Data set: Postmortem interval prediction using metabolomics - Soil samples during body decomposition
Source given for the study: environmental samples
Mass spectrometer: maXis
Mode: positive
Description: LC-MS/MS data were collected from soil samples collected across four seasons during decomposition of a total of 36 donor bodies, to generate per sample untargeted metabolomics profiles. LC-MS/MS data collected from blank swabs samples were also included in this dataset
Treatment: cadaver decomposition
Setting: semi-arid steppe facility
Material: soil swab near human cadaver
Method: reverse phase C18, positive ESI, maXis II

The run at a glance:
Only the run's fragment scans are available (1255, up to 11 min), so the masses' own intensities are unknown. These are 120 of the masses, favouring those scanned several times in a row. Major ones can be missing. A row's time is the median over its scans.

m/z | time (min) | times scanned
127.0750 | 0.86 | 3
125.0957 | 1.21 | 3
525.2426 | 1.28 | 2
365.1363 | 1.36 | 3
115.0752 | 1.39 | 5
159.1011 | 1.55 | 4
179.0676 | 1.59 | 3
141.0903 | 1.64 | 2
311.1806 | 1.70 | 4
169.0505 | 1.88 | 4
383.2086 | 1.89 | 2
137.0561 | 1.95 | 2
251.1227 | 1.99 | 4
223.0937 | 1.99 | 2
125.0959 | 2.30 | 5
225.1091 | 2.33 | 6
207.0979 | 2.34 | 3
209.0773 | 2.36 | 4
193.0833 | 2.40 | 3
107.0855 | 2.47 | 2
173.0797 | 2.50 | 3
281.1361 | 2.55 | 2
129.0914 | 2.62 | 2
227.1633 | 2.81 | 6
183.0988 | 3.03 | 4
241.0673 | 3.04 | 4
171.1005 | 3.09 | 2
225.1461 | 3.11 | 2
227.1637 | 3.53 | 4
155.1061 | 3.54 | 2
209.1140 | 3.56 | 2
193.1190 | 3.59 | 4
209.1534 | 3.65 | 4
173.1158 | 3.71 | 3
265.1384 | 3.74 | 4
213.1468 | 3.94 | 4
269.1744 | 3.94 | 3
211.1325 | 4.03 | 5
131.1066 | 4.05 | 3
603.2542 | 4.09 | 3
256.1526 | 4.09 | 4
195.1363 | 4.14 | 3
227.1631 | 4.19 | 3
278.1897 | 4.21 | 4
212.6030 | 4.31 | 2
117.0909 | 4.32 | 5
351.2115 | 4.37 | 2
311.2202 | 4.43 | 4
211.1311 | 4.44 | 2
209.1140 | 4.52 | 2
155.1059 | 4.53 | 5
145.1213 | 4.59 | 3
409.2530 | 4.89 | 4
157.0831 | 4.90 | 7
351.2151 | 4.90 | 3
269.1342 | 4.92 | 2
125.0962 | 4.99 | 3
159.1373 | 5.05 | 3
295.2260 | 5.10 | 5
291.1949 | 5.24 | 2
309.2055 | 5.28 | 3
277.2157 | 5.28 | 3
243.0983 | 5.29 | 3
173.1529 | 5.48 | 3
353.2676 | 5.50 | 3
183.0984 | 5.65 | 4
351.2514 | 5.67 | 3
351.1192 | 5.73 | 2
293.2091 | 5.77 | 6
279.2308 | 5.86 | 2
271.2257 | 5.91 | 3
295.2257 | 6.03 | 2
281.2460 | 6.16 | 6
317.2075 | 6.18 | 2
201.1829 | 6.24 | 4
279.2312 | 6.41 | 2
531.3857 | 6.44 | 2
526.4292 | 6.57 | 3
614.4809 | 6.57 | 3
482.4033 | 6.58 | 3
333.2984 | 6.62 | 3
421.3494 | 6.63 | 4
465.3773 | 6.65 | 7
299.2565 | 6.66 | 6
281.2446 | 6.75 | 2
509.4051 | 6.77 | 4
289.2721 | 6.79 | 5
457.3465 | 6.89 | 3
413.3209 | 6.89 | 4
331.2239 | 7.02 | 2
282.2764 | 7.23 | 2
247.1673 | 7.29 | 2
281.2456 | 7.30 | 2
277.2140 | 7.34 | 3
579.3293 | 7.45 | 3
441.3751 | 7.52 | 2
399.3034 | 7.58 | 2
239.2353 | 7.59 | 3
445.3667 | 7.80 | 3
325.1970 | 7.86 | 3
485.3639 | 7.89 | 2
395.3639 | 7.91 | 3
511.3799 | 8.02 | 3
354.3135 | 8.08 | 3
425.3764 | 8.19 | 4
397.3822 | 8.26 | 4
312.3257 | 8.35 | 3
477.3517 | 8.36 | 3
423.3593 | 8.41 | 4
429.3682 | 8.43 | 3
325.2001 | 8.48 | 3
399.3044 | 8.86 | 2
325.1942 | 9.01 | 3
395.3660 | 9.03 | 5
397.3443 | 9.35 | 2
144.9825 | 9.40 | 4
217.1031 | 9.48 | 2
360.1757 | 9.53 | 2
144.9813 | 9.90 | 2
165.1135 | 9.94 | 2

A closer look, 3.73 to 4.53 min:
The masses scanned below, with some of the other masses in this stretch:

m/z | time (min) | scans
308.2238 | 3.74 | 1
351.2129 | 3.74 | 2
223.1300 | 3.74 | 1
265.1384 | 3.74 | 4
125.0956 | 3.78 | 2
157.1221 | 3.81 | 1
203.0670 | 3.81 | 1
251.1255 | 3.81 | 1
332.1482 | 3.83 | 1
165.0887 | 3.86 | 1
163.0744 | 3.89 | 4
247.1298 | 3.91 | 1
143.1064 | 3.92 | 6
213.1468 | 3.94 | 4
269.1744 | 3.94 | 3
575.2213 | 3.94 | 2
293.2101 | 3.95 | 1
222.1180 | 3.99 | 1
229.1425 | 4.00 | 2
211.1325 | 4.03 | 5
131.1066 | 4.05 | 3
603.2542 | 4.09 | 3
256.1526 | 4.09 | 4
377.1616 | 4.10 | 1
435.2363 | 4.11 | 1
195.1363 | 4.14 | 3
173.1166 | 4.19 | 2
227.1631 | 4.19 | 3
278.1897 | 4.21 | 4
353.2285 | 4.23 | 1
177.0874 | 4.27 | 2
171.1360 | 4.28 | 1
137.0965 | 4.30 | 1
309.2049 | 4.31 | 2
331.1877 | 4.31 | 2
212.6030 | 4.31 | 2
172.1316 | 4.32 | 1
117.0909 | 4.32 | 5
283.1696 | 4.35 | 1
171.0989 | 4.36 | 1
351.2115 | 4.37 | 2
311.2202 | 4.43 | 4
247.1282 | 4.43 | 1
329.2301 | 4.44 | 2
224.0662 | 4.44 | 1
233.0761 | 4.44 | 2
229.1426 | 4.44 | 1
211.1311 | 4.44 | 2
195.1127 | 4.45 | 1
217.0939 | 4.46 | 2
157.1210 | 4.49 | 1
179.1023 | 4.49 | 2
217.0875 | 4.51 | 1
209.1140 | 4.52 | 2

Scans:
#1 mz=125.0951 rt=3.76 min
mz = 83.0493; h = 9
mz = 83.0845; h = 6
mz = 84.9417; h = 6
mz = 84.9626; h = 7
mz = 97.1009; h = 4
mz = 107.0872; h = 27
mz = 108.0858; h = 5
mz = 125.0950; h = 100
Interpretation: Composition C8H13O+; not identified further. This scan alone may not settle the call.
Peaks: 83.0493 C5H7O+ loss of C3H6 | 83.0845 C6H11+ loss of C2H2O | 97.1009 C7H13+ loss of CO | 107.0872 C8H11+ loss of H2O | 125.0950 precursor

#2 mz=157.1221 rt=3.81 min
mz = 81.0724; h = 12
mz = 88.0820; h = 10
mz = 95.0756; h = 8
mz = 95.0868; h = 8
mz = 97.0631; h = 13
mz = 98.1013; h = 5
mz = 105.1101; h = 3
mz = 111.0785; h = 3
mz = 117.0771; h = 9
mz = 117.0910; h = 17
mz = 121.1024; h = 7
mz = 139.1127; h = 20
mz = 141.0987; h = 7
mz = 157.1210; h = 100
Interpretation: Ion C9H17O2+, likely [M+H]+ of C9H16O2; structure open.
Peaks: 95.0868 C7H11+ loss of C2H6O2 | 97.0631 C6H9O+ loss of C3H8O | 111.0785 C7H11O+ loss of C2H6O | 117.0910 C6H13O2+ loss of C3H4 | 121.1024 C9H13+ loss of 2 H2O | 139.1127 C9H15O+ loss of H2O | 157.1210 precursor
Candidates for C9H16O2 [M+H]+, with the chance of each: Delta-nonalactone, CCCCC1CCCC(=O)O1 (29%) | -Nonanolactone, CCCCCC1CCC(=O)O1 (11%) | 5-methyl-6-propyloxan-2-one, CCCC1OC(=O)CCC1C (4%) | none of these (56%)

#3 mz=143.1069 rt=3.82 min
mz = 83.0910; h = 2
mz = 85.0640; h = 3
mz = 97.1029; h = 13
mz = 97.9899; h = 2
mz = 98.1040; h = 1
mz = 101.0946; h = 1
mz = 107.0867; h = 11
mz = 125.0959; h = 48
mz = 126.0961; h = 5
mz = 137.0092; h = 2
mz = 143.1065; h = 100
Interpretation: Composition C8H15O2+; not identified further. Class: Lactones.
Peaks: 85.0640 C5H9O+ loss of C3H6O | 97.1029 C7H13+ loss of CH2O2 | 107.0867 C8H11+ loss of 2 H2O | 125.0959 C8H13O+ loss of H2O | 143.1065 precursor

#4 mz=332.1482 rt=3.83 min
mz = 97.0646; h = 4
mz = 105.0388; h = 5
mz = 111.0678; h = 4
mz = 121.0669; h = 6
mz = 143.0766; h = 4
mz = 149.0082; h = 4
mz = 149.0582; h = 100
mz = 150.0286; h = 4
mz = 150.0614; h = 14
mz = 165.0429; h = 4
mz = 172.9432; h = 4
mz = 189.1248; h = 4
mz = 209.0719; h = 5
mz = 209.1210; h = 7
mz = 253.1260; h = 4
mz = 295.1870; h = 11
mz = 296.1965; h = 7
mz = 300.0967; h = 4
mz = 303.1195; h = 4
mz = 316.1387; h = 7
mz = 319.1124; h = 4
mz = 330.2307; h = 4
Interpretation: Composition C18H22NO5+; not identified further.
Peaks: 97.0646 C6H9O+ | 149.0582 C9H9O2+

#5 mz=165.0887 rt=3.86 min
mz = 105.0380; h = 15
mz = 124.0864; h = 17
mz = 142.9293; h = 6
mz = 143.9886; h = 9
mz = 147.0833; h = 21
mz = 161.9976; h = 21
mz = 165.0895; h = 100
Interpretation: Best ion formula, uncertain: C8H14NaO2+. Another ion of the same compound would help confirm this.

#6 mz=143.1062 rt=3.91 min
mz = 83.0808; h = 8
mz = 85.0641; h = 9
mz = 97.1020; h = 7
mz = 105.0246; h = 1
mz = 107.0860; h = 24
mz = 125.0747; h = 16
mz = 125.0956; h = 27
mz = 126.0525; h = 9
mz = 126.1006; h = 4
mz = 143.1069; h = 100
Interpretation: Ion C8H15O2+, likely [M+H]+ of C8H14O2; structure open.
Peaks: 85.0641 C5H9O+ loss of C3H6O | 97.1020 C7H13+ loss of CH2O2 | 107.0860 C8H11+ loss of 2 H2O | 125.0956 C8H13O+ loss of H2O | 143.1069 precursor
Candidates for C8H14O2 [M+H]+, with the chance of each: 4,6-dimethyloxepan-2-one, CC1COC(=O)CC(C)C1 (22%) | gamma-Octanolactone, CCCCC1CCC(=O)O1 (22%) | 5-butan-2-yloxolan-2-one, CCC(C)C1CCC(=O)O1 (7%) | none of these (49%)

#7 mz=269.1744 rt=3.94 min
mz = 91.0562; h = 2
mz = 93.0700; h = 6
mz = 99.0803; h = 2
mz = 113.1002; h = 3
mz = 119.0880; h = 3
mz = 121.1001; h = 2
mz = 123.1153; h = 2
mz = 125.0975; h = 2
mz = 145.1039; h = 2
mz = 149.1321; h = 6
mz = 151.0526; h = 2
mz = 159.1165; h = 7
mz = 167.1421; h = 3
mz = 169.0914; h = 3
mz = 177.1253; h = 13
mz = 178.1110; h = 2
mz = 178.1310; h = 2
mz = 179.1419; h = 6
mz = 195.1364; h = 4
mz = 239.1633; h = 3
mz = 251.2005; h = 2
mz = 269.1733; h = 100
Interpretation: Composition C15H25O4+; not identified further.
Peaks: 93.0700 C7H9+ | 99.0803 C6H11O+ | 121.1001 C9H13+ | 123.1153 C9H15+ | 125.0975 C8H13O+ | 149.1321 C11H17+ | 159.1165 C12H15+ | 167.1421 C11H19O+ | 177.1253 C12H17O+ loss of C3H8O3 | 179.1419 C12H19O+ loss of C3H6O3 | 195.1364 C12H19O2+ loss of C3H6O2 | 239.1633 C14H23O3+ loss of CH2O | 269.1733 precursor

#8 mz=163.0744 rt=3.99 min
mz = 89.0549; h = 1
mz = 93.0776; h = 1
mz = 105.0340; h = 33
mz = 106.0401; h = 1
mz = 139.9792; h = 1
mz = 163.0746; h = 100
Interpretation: Composition C10H11O2+; not identified further. May be an in-source fragment.
Peaks: 105.0340 C7H5O+ loss of C3H6O | 163.0746 precursor

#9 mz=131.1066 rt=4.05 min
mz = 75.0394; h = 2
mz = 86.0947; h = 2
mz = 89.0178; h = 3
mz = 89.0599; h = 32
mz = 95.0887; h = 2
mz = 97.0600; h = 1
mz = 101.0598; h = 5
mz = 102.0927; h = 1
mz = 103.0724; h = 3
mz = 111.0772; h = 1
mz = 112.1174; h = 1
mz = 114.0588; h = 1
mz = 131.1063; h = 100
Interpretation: Ion C7H15O2+, likely [M+H]+ of C7H14O2; structure open. Class: Fatty Acyls.
Peaks: 101.0598 C5H9O2+ loss of C2H6 | 131.1063 precursor
Candidates for C7H14O2 [M+H]+, with the chance of each: 2-methylhexanoic acid, CCCCC(C)C(=O)O (14%) | Heptanoate, CCCCCCC(=O)O (14%) | Methyl hexanoate, CCCCCC(=O)OC (13%) | 5-methylhexanoic acid, CC(C)CCCC(=O)O (8%) | CCCC(C)CC(=O)O (8%) | none of these (43%)

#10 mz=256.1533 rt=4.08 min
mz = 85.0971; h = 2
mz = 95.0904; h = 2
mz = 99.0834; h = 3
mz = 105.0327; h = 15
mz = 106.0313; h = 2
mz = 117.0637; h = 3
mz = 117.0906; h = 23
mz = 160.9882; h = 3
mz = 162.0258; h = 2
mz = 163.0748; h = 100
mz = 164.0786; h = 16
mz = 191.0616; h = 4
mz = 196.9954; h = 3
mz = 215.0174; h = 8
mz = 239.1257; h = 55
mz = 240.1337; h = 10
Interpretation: Ion C13H22NO4+, likely [M+NH4]+ of C13H18O4; structure open. Class: Benzene and substituted derivatives.
Peaks: 105.0327 C7H5O+ | 117.0906 C6H13O2+ | 163.0748 C10H11O2+ | 239.1257 C13H19O4+ loss of NH3

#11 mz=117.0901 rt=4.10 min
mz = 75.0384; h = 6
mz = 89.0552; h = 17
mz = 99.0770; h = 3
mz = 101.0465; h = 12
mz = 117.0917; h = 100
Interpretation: Best ion formula, uncertain: C6H13O2+.

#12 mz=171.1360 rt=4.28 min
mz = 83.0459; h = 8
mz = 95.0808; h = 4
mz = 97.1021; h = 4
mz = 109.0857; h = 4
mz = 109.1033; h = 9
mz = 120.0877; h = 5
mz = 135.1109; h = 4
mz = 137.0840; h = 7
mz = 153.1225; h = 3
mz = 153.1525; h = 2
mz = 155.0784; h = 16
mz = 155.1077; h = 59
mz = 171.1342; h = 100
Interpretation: Candidate ion formulas, none certain: C10H19O2+ 0.33. Small ions: 97.1021 C7H13+.

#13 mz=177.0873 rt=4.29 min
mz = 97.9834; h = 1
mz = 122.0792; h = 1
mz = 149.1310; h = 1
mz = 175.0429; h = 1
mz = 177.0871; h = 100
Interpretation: Composition C9H14NaO2+; not identified further. Another ion of the same compound would help confirm this.

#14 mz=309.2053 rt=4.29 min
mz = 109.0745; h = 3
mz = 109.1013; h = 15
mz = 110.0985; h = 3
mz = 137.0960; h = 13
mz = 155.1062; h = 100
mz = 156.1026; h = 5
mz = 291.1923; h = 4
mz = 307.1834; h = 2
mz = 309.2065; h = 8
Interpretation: Composition C18H29O4+; not identified further.
Peaks: 109.1013 C8H13+ | 137.0960 C9H13O+ | 155.1062 C9H15O2+ | 309.2065 precursor

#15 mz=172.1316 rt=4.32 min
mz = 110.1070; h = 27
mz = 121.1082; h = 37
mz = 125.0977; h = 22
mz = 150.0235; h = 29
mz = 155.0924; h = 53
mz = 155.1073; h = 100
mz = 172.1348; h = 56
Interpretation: Composition C9H18NO2+; not identified further. This scan alone may not settle the call.

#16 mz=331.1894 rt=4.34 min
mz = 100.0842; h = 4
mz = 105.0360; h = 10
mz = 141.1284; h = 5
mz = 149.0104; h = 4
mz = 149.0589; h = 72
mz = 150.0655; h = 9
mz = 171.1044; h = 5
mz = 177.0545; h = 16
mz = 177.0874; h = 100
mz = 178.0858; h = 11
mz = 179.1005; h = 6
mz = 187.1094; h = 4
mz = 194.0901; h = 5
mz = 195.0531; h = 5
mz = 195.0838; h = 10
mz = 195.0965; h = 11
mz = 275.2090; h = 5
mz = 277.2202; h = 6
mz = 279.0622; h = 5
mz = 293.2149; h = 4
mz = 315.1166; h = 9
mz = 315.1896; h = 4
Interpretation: Best ion formula, uncertain: C18H28NaO4+. Another ion of the same compound would help confirm this.
Peaks: 141.1284 C9H17O+ | 177.0545 C10H9O3+ | 177.0874 C9H14NaO2+

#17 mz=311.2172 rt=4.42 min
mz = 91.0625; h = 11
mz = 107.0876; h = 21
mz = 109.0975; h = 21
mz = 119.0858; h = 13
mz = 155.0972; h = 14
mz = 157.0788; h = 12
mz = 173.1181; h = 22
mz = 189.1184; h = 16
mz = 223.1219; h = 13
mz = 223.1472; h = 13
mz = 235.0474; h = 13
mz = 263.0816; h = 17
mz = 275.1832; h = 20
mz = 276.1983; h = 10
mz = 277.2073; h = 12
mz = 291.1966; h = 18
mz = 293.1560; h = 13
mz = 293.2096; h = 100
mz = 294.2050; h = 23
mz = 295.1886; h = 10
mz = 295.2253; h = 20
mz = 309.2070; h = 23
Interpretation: Candidate ion formulas, none certain: C18H31O4+ 0.46. Neutral losses: H2O to 293.2096.

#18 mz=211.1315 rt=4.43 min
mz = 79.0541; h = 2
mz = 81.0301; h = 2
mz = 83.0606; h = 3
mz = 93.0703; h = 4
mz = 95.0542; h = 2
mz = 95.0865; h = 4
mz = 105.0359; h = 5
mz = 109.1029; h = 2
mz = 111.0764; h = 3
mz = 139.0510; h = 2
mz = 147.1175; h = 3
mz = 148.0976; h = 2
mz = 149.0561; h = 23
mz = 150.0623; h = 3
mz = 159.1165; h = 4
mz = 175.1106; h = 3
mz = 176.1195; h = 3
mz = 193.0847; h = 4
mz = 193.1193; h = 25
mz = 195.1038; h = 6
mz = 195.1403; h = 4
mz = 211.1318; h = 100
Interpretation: Best ion formula, uncertain: C12H19O3+.

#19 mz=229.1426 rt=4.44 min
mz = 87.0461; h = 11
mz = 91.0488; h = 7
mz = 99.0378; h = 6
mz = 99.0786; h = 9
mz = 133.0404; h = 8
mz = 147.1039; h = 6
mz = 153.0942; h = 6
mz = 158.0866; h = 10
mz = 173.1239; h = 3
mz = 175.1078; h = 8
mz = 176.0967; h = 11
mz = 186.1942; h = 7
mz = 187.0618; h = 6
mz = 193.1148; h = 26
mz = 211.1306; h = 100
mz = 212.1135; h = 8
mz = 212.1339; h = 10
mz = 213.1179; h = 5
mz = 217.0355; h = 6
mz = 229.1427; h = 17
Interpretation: Best ion formula, uncertain: C12H21O4+. This scan alone may not settle the call.
Peaks: 99.0786 C6H11O+ | 211.1306 C12H19O3+ loss of H2O | 229.1427 precursor

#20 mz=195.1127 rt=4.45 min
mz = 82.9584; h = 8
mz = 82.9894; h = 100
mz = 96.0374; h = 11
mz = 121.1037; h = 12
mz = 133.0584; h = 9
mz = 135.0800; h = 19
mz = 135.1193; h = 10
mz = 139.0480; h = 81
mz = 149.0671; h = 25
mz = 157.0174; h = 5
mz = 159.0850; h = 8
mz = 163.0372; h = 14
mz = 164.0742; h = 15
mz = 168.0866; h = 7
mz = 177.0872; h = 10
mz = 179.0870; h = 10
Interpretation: Best ion formula, uncertain: C8H20O3P+. This scan alone may not settle the call.

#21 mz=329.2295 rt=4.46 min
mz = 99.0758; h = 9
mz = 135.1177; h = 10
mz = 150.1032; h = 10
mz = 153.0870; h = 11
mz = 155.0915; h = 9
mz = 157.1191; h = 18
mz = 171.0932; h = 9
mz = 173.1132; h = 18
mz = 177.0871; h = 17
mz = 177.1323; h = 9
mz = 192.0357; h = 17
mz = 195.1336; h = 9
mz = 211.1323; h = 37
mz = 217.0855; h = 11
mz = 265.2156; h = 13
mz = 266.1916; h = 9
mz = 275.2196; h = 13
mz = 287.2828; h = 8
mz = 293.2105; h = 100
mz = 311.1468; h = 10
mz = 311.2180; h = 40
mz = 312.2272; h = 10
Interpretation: Best ion formula, uncertain: C18H33O5+. This scan alone may not settle the call.
Peaks: 135.1177 C10H15+ | 211.1323 C12H19O3+ | 265.2156 C17H29O2+ loss of CH2O2 + H2O | 275.2196 C15H31O4+ loss of C3H2O | 293.2105 C18H29O3+ loss of 2 H2O | 311.2180 C18H31O4+ loss of H2O

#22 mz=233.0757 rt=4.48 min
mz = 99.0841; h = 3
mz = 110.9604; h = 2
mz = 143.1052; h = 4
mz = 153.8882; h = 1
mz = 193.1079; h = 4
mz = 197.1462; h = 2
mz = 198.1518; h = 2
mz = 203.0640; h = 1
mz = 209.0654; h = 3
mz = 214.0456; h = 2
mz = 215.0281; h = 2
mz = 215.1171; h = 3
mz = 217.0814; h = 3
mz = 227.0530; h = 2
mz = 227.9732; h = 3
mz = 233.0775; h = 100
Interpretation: Best ion formula, uncertain: C11H14NaO4+. Another ion of the same compound would help confirm this.

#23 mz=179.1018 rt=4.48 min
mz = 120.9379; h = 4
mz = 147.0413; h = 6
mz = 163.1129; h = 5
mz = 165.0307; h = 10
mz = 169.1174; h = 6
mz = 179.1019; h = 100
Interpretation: Best ion formula, uncertain: C9H16NaO2+. Another ion of the same compound would help confirm this.

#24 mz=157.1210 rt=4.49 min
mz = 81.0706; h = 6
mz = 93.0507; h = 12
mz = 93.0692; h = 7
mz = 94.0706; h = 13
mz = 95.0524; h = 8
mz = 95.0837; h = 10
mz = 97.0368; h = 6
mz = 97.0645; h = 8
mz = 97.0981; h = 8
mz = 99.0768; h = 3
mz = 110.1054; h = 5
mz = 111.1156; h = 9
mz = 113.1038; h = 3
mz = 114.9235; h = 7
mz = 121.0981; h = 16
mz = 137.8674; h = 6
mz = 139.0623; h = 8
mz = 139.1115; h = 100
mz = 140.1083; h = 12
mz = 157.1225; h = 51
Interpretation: Ion C9H17O2+, likely [M+H]+ of C9H16O2; structure open. This scan alone may not settle the call.
Peaks: 81.0706 C6H9+ loss of C3H8O2 | 93.0692 C7H9+ | 95.0837 C7H11+ loss of C2H6O2 | 97.0645 C6H9O+ loss of C3H8O | 111.1156 C8H15+ loss of CH2O2 | 139.1115 C9H15O+ loss of H2O | 157.1225 precursor
Candidates for C9H16O2 [M+H]+, with the chance of each: ethyl 2-heptenoate, CCCCC=CC(=O)OCC (10%) | 2-Hydroxy-2,6,6-trimethylcyclohexanone, CC1(C)CCCC(C)(O)C1=O (6%) | 2,2,4,5,5-pentamethyloxolan-3-one, CC1C(=O)C(C)(C)OC1(C)C (4%) | prop-1-en-2-yl 2-methylpentanoate, C=C(C)OC(=O)C(C)CCC (4%) | 5-methylhex-1-enyl acetate, CC(=O)OC=CCCC(C)C (3%) | none of these (73%)

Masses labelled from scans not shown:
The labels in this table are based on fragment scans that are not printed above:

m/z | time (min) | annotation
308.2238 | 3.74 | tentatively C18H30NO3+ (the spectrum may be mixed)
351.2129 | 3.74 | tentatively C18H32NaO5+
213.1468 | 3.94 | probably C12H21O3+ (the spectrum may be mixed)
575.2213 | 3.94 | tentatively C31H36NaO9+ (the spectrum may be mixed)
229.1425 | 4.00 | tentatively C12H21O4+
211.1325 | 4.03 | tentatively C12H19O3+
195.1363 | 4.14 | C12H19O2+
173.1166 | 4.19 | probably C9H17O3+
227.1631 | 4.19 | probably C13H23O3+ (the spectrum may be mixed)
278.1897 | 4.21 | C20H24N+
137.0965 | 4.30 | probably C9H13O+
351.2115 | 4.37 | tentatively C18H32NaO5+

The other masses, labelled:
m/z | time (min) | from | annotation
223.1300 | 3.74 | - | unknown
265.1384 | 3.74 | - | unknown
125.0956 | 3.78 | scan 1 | probably C8H13O+
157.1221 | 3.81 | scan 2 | probably C9H16O2 [M+H]+
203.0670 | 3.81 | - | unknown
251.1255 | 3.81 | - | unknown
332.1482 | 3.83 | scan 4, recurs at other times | C18H22NO5+ (perhaps background, or a peak's tail)
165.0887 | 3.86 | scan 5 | tentatively C8H14NaO2+
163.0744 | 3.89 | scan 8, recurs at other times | C10H11O2+ (perhaps background, or a peak's tail)
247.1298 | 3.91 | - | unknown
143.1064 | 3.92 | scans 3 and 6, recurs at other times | probably C8H14O2 [M+H]+ (perhaps background, or a peak's tail)
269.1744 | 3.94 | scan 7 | C15H25O4+
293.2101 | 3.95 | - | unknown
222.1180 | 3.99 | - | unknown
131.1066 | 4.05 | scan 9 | probably C7H14O2 [M+H]+
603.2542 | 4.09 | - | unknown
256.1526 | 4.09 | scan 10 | probably C13H18O4 [M+NH4]+
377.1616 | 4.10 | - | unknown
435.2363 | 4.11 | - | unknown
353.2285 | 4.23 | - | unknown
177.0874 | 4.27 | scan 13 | probably C9H14NaO2+
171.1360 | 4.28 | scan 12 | unknown
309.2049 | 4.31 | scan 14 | C18H29O4+
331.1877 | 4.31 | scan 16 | tentatively C18H28NaO4+
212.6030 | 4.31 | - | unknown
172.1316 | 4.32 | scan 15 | probably C9H18NO2+
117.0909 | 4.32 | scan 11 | tentatively C6H13O2+
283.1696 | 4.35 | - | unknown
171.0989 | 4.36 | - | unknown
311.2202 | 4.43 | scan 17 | unknown
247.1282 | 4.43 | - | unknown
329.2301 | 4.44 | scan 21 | tentatively C18H33O5+
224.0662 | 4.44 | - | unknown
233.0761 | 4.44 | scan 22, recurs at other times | tentatively C11H14NaO4+ (perhaps background, or a peak's tail)
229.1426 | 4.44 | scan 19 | tentatively C12H21O4+
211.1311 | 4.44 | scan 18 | tentatively C12H19O3+
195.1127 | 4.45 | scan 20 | tentatively C8H20O3P+
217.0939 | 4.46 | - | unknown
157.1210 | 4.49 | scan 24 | probably C9H16O2 [M+H]+
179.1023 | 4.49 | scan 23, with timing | probably [M+Na]+ of the molecule that gives 157.1210 (C9H16O2)
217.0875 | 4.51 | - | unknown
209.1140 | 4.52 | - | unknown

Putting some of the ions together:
- At 4.49 min, 2 masses probably come from one molecule, C9H16O2: 157.1210 [M+H]+ and 179.1023 [M+Na]+.